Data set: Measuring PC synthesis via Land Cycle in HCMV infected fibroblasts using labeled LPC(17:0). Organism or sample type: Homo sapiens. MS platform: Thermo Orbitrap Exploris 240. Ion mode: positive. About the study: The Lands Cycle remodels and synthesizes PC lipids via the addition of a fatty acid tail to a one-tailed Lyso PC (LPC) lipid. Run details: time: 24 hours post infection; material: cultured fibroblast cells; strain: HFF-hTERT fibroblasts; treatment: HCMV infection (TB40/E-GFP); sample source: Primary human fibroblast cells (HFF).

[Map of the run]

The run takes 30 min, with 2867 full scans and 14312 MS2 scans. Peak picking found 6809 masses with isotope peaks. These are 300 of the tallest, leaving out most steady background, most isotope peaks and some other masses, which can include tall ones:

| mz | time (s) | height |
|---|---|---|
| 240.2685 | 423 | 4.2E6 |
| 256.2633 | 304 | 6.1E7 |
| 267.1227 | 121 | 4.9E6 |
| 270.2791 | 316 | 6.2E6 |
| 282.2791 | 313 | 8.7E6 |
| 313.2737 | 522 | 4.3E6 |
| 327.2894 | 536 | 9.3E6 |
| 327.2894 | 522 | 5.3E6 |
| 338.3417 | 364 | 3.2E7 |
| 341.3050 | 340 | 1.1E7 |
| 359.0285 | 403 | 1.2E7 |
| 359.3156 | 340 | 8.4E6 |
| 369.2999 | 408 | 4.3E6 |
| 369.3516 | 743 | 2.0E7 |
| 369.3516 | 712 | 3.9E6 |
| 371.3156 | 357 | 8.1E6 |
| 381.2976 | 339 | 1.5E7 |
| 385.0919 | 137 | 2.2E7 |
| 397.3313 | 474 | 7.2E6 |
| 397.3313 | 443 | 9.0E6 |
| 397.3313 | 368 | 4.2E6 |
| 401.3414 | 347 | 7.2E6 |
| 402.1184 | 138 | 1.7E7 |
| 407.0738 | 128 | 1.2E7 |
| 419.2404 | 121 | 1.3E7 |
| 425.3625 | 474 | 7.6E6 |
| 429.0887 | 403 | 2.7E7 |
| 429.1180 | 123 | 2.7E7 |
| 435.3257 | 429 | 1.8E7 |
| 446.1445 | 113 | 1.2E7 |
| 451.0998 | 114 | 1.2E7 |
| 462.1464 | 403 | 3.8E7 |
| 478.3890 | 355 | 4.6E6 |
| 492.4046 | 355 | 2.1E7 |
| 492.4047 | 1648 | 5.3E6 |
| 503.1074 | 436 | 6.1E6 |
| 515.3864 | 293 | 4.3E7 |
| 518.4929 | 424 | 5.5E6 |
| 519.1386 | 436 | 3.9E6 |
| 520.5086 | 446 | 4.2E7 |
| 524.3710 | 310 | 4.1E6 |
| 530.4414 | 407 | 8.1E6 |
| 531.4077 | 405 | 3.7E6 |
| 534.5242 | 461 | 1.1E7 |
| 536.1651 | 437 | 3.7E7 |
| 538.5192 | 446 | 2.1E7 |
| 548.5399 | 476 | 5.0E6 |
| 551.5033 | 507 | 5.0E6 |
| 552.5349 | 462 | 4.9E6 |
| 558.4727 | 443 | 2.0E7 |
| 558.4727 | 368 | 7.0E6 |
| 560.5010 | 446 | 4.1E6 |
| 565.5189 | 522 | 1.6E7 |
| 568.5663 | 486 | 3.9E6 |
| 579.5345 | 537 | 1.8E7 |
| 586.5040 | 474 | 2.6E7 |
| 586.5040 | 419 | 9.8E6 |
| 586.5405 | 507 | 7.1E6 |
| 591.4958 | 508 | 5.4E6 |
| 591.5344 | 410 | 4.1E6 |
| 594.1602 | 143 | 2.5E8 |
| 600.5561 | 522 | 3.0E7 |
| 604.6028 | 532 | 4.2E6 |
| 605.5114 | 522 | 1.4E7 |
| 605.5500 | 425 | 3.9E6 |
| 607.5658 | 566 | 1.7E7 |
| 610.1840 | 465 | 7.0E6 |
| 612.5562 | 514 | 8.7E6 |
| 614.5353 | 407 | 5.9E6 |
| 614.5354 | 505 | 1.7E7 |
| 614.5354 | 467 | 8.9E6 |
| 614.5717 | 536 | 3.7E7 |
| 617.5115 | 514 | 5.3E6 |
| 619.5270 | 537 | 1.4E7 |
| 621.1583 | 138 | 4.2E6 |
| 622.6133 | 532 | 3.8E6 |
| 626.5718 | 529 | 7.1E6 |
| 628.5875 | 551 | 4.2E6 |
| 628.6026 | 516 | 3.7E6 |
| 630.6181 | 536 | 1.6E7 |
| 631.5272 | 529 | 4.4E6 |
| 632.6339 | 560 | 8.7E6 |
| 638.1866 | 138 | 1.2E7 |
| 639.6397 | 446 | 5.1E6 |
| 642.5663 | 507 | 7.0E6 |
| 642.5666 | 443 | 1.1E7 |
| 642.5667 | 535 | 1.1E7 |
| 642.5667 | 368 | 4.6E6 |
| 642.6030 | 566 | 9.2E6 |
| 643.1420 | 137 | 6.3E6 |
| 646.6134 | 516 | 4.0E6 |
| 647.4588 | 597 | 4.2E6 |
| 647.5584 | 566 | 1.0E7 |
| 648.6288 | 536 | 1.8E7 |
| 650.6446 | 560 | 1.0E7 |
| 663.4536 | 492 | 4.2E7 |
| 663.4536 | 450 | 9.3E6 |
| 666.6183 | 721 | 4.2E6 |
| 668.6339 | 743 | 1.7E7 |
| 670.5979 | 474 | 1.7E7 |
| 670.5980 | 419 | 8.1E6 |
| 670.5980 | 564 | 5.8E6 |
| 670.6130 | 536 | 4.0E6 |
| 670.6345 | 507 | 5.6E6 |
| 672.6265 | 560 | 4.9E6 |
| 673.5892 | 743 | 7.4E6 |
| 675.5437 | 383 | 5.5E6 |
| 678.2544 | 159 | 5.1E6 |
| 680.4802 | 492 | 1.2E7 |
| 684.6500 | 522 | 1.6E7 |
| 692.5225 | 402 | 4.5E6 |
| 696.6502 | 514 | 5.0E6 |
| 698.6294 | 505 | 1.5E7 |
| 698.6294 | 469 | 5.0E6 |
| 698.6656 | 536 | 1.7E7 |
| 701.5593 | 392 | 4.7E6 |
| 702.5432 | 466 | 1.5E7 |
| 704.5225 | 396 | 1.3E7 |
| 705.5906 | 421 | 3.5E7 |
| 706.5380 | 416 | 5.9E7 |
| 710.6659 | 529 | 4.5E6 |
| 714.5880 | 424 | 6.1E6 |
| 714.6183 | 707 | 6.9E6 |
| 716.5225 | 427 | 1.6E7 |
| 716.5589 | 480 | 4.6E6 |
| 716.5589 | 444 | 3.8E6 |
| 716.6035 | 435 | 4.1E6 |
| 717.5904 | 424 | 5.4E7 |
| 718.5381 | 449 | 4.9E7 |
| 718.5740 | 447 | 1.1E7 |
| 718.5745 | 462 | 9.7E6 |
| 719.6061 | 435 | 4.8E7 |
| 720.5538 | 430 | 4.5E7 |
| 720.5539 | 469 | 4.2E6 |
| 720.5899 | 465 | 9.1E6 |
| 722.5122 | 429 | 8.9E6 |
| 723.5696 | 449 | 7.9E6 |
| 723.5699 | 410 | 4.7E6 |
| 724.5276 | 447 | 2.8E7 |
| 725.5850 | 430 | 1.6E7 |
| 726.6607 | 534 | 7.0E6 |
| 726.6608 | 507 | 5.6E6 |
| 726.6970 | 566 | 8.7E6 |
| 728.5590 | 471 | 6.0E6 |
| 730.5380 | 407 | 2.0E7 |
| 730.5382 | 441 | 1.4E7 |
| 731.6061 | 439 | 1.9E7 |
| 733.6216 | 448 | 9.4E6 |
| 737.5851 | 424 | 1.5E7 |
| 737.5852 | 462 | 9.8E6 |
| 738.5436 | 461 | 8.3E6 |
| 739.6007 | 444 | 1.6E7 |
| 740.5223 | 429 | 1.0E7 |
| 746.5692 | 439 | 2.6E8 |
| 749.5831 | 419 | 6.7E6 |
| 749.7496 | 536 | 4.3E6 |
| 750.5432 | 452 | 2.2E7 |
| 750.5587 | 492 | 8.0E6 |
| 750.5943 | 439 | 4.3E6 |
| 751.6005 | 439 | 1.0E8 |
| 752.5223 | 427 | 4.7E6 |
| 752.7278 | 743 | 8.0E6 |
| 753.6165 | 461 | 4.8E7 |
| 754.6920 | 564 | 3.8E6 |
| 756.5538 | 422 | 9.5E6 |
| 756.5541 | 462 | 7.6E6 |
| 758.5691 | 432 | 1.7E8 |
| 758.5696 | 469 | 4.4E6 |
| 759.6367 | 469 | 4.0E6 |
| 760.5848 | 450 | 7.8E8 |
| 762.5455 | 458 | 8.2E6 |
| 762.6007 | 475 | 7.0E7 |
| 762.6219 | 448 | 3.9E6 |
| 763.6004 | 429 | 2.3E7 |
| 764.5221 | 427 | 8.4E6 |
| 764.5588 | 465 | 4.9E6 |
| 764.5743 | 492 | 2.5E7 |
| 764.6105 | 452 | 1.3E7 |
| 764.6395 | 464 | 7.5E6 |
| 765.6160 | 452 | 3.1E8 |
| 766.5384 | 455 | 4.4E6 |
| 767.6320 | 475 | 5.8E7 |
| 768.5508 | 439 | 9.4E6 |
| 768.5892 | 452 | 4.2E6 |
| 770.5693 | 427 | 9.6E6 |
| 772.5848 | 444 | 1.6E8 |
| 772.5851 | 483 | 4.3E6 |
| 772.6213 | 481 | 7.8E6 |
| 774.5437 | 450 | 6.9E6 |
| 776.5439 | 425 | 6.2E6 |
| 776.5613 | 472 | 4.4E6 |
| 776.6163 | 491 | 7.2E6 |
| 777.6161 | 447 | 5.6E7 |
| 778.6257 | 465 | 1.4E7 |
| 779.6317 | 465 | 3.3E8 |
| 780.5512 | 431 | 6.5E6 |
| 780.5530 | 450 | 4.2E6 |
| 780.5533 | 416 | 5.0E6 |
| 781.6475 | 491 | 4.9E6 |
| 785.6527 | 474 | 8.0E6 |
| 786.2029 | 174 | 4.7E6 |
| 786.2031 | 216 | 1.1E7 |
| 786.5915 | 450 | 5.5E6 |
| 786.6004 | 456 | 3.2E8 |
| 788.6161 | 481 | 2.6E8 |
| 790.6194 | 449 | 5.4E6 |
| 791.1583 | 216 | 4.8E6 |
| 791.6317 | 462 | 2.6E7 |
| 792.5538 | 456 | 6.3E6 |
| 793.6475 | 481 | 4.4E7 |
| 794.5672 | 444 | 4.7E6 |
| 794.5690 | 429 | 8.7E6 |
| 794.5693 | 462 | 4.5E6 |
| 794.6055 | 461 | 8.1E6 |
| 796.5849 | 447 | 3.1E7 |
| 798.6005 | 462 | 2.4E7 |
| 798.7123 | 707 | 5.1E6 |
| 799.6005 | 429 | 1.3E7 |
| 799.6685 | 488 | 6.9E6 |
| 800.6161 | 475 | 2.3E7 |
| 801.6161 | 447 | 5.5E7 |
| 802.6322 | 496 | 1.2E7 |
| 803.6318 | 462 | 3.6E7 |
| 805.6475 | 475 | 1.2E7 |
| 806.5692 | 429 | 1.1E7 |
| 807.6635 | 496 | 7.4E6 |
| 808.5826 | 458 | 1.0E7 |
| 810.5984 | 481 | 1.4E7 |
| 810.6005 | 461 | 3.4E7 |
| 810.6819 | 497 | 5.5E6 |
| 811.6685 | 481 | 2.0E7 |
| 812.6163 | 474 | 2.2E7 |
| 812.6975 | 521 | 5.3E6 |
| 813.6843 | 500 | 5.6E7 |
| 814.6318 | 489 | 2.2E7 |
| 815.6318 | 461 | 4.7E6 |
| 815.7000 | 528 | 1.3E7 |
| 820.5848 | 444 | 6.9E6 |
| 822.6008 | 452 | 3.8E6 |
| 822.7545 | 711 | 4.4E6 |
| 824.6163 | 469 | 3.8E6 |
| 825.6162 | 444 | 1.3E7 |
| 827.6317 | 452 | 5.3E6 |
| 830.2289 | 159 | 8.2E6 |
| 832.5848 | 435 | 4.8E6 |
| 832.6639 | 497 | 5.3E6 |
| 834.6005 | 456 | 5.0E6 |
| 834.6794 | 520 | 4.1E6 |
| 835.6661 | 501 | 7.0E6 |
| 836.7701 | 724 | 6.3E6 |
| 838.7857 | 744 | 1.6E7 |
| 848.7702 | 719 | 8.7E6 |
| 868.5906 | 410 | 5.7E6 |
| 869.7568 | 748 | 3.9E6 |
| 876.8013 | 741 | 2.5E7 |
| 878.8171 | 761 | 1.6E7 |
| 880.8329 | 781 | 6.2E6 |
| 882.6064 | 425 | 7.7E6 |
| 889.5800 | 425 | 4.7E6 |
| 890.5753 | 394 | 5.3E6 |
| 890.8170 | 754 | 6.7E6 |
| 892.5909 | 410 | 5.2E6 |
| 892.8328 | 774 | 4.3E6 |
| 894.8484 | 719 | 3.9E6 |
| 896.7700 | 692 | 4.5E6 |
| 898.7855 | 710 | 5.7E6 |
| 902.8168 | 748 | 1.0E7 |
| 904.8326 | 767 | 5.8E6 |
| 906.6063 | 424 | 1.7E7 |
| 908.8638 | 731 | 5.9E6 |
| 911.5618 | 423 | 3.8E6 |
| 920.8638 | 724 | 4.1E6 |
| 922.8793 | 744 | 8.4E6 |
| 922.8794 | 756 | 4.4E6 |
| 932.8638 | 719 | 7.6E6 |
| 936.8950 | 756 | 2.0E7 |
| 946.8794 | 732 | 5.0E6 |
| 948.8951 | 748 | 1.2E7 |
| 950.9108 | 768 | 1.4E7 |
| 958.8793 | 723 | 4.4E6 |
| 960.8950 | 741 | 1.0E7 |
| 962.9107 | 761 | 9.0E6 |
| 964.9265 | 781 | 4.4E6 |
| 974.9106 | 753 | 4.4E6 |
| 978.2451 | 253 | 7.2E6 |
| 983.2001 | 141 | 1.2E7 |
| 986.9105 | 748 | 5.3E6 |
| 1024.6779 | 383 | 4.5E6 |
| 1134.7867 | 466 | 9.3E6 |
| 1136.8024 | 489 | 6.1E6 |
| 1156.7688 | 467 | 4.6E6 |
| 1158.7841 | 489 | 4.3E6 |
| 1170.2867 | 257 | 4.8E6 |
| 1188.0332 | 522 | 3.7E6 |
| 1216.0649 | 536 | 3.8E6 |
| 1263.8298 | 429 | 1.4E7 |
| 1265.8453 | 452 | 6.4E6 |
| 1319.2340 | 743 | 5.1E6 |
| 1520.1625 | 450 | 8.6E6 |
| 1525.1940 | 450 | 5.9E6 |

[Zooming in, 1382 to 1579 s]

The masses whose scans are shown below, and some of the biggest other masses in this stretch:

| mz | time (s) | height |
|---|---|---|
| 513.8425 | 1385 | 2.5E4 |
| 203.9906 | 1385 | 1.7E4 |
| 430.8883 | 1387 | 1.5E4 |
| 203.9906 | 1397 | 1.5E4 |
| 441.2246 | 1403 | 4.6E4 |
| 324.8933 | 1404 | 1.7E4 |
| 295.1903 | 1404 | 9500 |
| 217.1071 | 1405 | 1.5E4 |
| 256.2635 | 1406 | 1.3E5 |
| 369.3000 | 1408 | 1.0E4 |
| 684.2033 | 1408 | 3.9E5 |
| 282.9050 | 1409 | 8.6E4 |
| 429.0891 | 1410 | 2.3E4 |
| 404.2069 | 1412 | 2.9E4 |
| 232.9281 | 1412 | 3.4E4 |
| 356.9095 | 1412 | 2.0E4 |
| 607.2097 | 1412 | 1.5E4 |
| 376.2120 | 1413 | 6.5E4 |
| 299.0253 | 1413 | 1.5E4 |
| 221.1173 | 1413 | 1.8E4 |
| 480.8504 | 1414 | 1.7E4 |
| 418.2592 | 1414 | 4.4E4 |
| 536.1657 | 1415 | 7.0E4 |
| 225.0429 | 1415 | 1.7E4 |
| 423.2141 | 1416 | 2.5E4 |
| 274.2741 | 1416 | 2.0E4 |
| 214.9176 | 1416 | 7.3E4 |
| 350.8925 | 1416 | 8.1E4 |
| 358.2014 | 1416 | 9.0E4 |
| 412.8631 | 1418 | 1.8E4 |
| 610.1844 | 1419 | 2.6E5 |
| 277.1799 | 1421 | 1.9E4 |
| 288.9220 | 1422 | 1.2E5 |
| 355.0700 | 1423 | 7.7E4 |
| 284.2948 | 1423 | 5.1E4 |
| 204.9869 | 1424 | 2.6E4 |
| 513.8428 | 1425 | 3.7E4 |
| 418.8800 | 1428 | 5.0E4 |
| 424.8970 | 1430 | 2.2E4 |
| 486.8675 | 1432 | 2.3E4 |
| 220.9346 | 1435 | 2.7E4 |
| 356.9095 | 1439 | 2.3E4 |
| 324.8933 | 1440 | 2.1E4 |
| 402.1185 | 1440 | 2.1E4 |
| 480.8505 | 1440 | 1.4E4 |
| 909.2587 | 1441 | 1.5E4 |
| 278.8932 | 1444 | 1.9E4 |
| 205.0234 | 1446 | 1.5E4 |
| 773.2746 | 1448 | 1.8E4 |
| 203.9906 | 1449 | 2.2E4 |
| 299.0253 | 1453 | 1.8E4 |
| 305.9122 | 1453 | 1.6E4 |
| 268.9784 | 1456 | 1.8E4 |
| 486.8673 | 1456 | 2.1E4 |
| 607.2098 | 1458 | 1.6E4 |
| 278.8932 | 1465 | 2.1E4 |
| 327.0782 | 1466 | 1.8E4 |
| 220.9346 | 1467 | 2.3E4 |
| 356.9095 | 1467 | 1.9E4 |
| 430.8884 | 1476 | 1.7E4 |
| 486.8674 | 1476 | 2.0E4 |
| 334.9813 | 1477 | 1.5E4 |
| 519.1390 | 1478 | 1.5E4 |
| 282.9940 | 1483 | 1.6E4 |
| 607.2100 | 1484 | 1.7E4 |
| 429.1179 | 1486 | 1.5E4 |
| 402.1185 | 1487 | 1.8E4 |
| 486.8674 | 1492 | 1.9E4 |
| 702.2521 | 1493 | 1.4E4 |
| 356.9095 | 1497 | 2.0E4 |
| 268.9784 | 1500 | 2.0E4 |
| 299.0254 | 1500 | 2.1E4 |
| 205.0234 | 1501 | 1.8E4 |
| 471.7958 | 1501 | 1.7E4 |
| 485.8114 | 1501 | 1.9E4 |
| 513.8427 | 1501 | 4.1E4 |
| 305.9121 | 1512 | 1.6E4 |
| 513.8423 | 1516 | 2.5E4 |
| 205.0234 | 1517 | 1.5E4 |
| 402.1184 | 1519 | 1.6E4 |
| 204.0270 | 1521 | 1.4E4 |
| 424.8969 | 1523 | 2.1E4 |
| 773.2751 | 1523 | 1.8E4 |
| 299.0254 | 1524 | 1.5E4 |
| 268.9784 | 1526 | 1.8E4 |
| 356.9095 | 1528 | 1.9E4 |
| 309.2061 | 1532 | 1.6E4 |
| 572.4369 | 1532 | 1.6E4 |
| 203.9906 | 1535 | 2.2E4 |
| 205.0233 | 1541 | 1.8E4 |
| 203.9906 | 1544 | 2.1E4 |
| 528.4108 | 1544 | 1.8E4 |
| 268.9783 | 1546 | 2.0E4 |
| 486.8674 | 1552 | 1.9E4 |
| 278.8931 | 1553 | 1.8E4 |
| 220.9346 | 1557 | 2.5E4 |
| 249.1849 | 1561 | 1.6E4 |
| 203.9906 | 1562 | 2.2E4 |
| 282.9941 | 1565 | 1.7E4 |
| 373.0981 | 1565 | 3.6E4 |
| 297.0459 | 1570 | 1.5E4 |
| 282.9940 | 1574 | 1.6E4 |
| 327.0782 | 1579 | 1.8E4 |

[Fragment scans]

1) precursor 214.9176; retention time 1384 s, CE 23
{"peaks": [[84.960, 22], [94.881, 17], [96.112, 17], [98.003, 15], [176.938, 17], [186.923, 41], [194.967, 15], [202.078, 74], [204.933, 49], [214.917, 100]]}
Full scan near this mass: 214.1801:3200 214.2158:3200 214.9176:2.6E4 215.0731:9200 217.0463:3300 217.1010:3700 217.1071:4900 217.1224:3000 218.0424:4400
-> Precursor loses CO to 186.923. Best ion formula, uncertain: C5HClNaO4S+. A better scan would help confirm this.

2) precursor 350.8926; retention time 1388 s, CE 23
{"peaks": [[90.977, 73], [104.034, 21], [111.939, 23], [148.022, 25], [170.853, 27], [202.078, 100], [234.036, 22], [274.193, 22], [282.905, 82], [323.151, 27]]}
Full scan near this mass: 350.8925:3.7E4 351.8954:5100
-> Reads as inorganic or metal-containing ion.

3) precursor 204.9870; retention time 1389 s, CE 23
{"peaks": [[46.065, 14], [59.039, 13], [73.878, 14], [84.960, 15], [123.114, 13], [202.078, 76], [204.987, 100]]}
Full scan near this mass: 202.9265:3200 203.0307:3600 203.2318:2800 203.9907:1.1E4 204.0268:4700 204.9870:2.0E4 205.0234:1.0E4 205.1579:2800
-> Reads as inorganic or metal-containing ion. A better scan would help confirm this.

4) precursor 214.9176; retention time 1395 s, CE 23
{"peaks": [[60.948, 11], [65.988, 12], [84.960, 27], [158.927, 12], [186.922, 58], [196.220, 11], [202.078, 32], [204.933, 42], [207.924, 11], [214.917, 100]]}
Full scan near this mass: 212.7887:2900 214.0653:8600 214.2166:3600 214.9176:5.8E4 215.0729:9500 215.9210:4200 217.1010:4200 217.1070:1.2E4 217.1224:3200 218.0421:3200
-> Precursor loses CO to 186.922. Best ion formula, uncertain: C5HClNaO4S+. A better scan would help confirm this.

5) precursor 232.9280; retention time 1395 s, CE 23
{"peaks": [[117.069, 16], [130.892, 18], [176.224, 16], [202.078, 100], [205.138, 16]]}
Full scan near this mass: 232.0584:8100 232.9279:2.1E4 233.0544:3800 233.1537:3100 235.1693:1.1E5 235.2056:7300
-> Reads as inorganic or metal-containing ion. A better scan would help confirm this.

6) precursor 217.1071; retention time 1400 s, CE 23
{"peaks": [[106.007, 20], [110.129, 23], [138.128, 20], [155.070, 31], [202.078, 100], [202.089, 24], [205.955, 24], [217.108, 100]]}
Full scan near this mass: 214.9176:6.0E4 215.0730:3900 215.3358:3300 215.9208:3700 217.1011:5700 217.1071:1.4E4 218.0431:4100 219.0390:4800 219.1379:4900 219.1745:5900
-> No confident formula. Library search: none.

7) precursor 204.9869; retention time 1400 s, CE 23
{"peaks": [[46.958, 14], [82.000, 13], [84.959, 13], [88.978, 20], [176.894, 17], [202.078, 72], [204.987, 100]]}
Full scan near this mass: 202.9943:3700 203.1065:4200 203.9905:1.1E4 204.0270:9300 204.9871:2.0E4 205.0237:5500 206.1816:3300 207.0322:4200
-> Reads as inorganic or metal-containing ion. A better scan would help confirm this.

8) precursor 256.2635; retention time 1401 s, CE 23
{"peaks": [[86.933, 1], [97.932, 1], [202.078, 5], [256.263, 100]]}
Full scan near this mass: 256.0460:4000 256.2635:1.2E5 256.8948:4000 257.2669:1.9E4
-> Best ion formula, uncertain: C16H34NO+.

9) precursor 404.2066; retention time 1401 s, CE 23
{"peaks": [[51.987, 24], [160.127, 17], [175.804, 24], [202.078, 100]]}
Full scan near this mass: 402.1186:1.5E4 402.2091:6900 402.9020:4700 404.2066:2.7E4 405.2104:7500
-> Best ion formula, uncertain: C22H30NO6+.

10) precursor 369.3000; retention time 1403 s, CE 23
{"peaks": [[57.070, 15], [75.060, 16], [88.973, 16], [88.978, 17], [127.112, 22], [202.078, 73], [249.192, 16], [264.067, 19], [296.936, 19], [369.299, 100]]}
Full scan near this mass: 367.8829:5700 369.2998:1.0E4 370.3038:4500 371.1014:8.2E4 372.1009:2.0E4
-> Best ion formula, uncertain: C22H41O4+. A better scan would help confirm this.

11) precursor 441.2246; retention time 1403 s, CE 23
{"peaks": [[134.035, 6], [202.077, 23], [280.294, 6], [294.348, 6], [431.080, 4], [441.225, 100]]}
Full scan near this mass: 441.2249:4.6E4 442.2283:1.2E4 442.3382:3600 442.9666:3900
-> Best ion formula, uncertain: C24H34NaO6+.

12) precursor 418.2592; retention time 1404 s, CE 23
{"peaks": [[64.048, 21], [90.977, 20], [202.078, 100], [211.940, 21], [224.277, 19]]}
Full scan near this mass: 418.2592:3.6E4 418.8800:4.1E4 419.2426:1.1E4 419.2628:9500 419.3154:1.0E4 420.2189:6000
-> Ranked ion formulas (unconfirmed): C24H36NO5+, score 0.15. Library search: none. The spectrum may be mixed.

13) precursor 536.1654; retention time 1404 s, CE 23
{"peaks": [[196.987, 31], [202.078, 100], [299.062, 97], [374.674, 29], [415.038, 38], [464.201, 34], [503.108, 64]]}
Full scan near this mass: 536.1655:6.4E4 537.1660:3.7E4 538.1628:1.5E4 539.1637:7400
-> Reads as siloxane background ion.

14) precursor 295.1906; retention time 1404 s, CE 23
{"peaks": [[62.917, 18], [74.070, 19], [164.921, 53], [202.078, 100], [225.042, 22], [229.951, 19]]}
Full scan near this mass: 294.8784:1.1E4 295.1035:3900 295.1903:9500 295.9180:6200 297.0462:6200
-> Best ion formula, uncertain: C17H27O4+. Another ion of the same compound would help confirm this. Much of the strong signal is not assigned to this ion. The spectrum may be mixed.

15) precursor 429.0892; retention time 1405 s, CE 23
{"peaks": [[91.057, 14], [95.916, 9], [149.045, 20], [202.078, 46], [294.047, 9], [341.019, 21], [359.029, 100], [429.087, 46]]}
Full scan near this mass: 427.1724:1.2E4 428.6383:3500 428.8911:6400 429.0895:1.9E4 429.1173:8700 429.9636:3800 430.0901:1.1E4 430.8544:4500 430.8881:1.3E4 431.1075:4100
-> Reads as siloxane background ion.

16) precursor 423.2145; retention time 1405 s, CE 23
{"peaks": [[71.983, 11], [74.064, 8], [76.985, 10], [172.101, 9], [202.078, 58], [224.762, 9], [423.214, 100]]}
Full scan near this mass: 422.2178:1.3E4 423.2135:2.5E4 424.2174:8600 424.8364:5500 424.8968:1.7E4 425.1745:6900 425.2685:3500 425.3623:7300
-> Ranked ion formulas (unconfirmed): C19H36O8P+, score 0.09. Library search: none.

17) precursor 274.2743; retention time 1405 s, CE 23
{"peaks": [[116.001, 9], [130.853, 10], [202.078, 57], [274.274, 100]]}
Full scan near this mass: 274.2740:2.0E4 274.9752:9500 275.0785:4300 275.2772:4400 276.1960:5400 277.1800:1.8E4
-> Best ion formula, uncertain: C16H36NO2+.

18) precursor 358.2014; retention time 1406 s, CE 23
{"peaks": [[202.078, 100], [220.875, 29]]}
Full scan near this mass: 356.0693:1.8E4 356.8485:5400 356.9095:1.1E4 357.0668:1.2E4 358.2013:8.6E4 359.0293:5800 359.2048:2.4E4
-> Best ion formula, uncertain: C21H28NO4+. A better scan would help confirm this. Much of the strong signal is not assigned to this ion.

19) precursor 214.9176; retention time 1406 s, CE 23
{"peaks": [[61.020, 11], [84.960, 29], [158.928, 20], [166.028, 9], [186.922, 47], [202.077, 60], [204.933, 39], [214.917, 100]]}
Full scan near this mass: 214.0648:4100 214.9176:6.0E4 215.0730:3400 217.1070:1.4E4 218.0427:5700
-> Reads as inorganic or metal-containing ion. A better scan would help confirm this.

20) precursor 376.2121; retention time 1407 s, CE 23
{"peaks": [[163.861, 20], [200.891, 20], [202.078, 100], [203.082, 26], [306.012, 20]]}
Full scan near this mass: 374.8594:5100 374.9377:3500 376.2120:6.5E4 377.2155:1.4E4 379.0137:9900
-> Best ion formula, uncertain: C21H30NO5+. Another ion of the same compound would help confirm this.

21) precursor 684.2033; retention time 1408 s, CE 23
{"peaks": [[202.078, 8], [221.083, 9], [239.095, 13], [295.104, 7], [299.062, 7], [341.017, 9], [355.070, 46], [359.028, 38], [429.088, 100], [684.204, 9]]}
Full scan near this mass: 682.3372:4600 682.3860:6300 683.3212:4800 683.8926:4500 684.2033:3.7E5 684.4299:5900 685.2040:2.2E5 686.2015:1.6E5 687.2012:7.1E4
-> Reads as siloxane background ion.

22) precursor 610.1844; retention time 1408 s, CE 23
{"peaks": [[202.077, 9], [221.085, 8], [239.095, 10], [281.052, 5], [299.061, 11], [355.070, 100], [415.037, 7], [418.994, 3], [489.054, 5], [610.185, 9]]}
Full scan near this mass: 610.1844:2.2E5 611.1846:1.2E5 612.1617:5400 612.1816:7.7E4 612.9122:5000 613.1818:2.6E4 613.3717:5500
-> Reads as siloxane background ion.

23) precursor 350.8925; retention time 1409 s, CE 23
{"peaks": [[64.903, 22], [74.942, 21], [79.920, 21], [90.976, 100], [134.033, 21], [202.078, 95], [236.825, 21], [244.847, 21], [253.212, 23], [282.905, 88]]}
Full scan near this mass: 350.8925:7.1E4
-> Reads as inorganic or metal-containing ion.

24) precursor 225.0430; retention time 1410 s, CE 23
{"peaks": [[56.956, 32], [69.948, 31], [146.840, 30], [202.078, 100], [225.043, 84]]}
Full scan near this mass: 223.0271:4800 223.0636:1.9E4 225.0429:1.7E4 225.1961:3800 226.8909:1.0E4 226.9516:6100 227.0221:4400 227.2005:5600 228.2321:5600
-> Reads as inorganic or metal-containing ion.

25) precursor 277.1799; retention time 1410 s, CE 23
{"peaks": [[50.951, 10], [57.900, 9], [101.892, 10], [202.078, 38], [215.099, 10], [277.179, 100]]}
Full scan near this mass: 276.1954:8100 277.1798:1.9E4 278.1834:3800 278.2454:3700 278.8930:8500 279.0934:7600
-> Best ion formula, uncertain: C17H25O3+. A better scan would help confirm this.

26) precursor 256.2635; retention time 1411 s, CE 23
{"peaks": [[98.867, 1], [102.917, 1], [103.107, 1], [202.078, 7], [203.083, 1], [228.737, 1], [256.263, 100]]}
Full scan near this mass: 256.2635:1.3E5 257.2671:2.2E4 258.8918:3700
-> Best ion formula, uncertain: C16H34NO+. A better scan would help confirm this.

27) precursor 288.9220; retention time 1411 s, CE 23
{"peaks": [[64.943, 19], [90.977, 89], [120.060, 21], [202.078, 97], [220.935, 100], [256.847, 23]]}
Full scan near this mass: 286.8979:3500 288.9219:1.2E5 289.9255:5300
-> Reads as inorganic or metal-containing ion. A better scan would help confirm this.

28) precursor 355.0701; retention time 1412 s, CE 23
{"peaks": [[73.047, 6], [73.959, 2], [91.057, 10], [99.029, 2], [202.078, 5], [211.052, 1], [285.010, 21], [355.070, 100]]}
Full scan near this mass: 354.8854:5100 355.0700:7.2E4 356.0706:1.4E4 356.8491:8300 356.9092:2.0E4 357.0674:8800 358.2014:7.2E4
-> Reads as siloxane background ion.

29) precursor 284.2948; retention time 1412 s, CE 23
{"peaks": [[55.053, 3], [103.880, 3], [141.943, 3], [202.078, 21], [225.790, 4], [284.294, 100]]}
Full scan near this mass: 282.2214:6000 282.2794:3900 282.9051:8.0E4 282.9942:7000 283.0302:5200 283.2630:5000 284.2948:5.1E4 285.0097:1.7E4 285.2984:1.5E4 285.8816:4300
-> Best ion formula, uncertain: C18H38NO+.

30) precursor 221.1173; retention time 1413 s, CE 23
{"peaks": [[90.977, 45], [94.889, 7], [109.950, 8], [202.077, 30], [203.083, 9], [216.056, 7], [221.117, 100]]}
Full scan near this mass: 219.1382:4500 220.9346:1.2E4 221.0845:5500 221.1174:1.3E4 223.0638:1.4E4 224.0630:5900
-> Best ion formula, uncertain: C13H17O3+. May be an in-source fragment. The spectrum may be mixed.

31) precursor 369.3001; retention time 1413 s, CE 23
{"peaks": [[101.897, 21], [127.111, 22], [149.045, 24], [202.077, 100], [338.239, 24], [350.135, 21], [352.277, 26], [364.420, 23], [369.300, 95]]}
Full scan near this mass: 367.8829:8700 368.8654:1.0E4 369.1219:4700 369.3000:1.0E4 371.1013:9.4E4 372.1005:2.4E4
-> Best ion formula, uncertain: C22H41O4+. The spectrum may be mixed.

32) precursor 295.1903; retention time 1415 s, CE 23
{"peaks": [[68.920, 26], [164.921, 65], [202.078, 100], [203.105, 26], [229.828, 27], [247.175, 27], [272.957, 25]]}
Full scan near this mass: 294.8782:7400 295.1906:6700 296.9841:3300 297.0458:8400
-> Best ion formula, uncertain: C17H27O4+. Another ion of the same compound would help confirm this. Much of the strong signal is not assigned to this ion. The spectrum may be mixed.

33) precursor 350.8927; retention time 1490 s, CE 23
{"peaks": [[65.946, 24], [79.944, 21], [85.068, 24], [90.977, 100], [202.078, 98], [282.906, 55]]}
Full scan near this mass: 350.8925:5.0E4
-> Reads as inorganic or metal-containing ion.

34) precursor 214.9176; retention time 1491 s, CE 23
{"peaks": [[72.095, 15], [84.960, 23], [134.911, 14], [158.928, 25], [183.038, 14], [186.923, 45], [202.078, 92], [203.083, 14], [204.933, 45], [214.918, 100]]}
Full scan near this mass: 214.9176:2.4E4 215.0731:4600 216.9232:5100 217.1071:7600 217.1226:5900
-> Reads as inorganic or metal-containing ion. A better scan would help confirm this.

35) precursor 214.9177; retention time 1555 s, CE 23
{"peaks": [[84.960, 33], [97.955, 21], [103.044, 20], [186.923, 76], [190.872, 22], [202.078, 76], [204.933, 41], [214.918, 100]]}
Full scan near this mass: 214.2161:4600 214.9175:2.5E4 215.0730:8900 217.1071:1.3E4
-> Reads as inorganic or metal-containing ion. A better scan would help confirm this.

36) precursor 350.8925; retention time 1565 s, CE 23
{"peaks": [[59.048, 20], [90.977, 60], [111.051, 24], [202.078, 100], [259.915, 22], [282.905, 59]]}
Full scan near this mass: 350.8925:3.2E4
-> Reads as inorganic or metal-containing ion.

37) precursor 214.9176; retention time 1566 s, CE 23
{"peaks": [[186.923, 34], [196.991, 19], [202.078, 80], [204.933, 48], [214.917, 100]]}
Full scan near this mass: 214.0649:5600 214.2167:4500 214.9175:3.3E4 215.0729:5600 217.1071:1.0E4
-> Precursor loses CO to 186.923. Best ion formula, uncertain: C5HClNaO4S+. A better scan would help confirm this.

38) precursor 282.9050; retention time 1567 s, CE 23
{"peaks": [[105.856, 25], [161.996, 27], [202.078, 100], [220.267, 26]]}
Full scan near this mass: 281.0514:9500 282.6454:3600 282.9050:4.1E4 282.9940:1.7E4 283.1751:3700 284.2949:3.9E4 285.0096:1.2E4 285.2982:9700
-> Best ion formula, uncertain: C8H5KO3PS2+. A better scan would help confirm this. Much of the strong signal is not assigned to this ion.

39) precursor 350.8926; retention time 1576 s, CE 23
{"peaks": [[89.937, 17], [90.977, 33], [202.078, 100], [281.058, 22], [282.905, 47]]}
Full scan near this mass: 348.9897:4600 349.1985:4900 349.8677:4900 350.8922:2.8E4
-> Reads as inorganic or metal-containing ion. A better scan would help confirm this.

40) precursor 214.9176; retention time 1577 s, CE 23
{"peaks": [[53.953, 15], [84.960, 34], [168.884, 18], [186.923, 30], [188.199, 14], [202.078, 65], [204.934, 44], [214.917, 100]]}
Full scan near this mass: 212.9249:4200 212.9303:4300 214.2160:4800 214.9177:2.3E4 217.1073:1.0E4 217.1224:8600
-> Precursor loses CO to 186.923. Best ion formula, uncertain: C5HClNaO4S+. A better scan would help confirm this.

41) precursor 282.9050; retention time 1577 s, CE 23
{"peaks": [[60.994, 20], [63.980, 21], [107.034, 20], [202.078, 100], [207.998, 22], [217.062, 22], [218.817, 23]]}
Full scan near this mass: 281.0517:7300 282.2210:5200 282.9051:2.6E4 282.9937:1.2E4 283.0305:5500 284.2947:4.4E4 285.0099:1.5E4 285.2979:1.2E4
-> Best ion formula, uncertain: C8H5KO3PS2+. A better scan would help confirm this. Much of the strong signal is not assigned to this ion.

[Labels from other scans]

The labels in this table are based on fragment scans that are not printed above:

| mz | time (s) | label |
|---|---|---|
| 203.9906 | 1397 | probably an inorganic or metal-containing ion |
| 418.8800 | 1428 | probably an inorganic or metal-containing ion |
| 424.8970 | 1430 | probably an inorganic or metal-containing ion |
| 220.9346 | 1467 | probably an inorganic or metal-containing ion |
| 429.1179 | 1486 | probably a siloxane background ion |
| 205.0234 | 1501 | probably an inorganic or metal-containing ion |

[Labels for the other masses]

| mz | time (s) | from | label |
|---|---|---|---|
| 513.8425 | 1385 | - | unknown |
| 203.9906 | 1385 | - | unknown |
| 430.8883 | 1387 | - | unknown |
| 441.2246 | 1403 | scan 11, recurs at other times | tentatively C24H34NaO6+ (perhaps background, or a peak's tail) |
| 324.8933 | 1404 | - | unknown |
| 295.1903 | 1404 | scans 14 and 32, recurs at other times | tentatively C17H27O4+ (the spectrum may be mixed) (perhaps background, or a peak's tail) |
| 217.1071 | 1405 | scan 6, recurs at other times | unknown (perhaps background, or a peak's tail) |
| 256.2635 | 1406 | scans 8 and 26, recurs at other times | tentatively C16H34NO+ (perhaps background, or a peak's tail) |
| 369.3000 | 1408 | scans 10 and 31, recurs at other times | tentatively C22H41O4+ (perhaps background, or a peak's tail) |
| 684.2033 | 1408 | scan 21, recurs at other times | probably a siloxane background ion (perhaps background, or a peak's tail) |
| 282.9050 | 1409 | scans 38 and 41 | tentatively C8H5KO3PS2+ (the spectrum may be mixed) |
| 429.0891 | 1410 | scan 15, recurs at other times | probably a siloxane background ion (perhaps background, or a peak's tail) |
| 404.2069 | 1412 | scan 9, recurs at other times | tentatively C22H30NO6+ (perhaps background, or a peak's tail) |
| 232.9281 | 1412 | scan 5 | probably an inorganic or metal-containing ion |
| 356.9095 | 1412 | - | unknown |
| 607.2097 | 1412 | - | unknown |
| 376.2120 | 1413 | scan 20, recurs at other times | tentatively C21H30NO5+ (perhaps background, or a peak's tail) |
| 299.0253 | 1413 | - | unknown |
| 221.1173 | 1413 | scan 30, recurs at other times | tentatively C13H17O3+ (the spectrum may be mixed) (perhaps background, or a peak's tail) |
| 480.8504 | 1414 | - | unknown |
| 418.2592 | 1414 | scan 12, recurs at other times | unknown (perhaps background, or a peak's tail) |
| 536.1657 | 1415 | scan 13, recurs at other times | probably a siloxane background ion (perhaps background, or a peak's tail) |
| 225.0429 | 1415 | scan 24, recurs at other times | probably an inorganic or metal-containing ion (perhaps background, or a peak's tail) |
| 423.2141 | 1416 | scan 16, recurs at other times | unknown (perhaps background, or a peak's tail) |
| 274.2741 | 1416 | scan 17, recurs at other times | tentatively C16H36NO2+ (perhaps background, or a peak's tail) |
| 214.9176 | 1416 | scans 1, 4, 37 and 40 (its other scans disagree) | tentatively C5HClNaO4S+ |
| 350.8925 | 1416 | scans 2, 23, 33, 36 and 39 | probably an inorganic or metal-containing ion |
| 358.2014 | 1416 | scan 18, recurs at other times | tentatively C21H28NO4+ (the spectrum may be mixed) (perhaps background, or a peak's tail) |
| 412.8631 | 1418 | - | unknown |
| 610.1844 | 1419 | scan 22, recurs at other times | probably a siloxane background ion (perhaps background, or a peak's tail) |
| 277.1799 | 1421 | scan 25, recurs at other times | tentatively C17H25O3+ (perhaps background, or a peak's tail) |
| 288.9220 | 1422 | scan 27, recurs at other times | probably an inorganic or metal-containing ion (perhaps background, or a peak's tail) |
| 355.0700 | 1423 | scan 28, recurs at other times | probably a siloxane background ion (perhaps background, or a peak's tail) |
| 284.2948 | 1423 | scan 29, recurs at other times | tentatively C18H38NO+ (perhaps background, or a peak's tail) |
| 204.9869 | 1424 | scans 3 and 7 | probably an inorganic or metal-containing ion |
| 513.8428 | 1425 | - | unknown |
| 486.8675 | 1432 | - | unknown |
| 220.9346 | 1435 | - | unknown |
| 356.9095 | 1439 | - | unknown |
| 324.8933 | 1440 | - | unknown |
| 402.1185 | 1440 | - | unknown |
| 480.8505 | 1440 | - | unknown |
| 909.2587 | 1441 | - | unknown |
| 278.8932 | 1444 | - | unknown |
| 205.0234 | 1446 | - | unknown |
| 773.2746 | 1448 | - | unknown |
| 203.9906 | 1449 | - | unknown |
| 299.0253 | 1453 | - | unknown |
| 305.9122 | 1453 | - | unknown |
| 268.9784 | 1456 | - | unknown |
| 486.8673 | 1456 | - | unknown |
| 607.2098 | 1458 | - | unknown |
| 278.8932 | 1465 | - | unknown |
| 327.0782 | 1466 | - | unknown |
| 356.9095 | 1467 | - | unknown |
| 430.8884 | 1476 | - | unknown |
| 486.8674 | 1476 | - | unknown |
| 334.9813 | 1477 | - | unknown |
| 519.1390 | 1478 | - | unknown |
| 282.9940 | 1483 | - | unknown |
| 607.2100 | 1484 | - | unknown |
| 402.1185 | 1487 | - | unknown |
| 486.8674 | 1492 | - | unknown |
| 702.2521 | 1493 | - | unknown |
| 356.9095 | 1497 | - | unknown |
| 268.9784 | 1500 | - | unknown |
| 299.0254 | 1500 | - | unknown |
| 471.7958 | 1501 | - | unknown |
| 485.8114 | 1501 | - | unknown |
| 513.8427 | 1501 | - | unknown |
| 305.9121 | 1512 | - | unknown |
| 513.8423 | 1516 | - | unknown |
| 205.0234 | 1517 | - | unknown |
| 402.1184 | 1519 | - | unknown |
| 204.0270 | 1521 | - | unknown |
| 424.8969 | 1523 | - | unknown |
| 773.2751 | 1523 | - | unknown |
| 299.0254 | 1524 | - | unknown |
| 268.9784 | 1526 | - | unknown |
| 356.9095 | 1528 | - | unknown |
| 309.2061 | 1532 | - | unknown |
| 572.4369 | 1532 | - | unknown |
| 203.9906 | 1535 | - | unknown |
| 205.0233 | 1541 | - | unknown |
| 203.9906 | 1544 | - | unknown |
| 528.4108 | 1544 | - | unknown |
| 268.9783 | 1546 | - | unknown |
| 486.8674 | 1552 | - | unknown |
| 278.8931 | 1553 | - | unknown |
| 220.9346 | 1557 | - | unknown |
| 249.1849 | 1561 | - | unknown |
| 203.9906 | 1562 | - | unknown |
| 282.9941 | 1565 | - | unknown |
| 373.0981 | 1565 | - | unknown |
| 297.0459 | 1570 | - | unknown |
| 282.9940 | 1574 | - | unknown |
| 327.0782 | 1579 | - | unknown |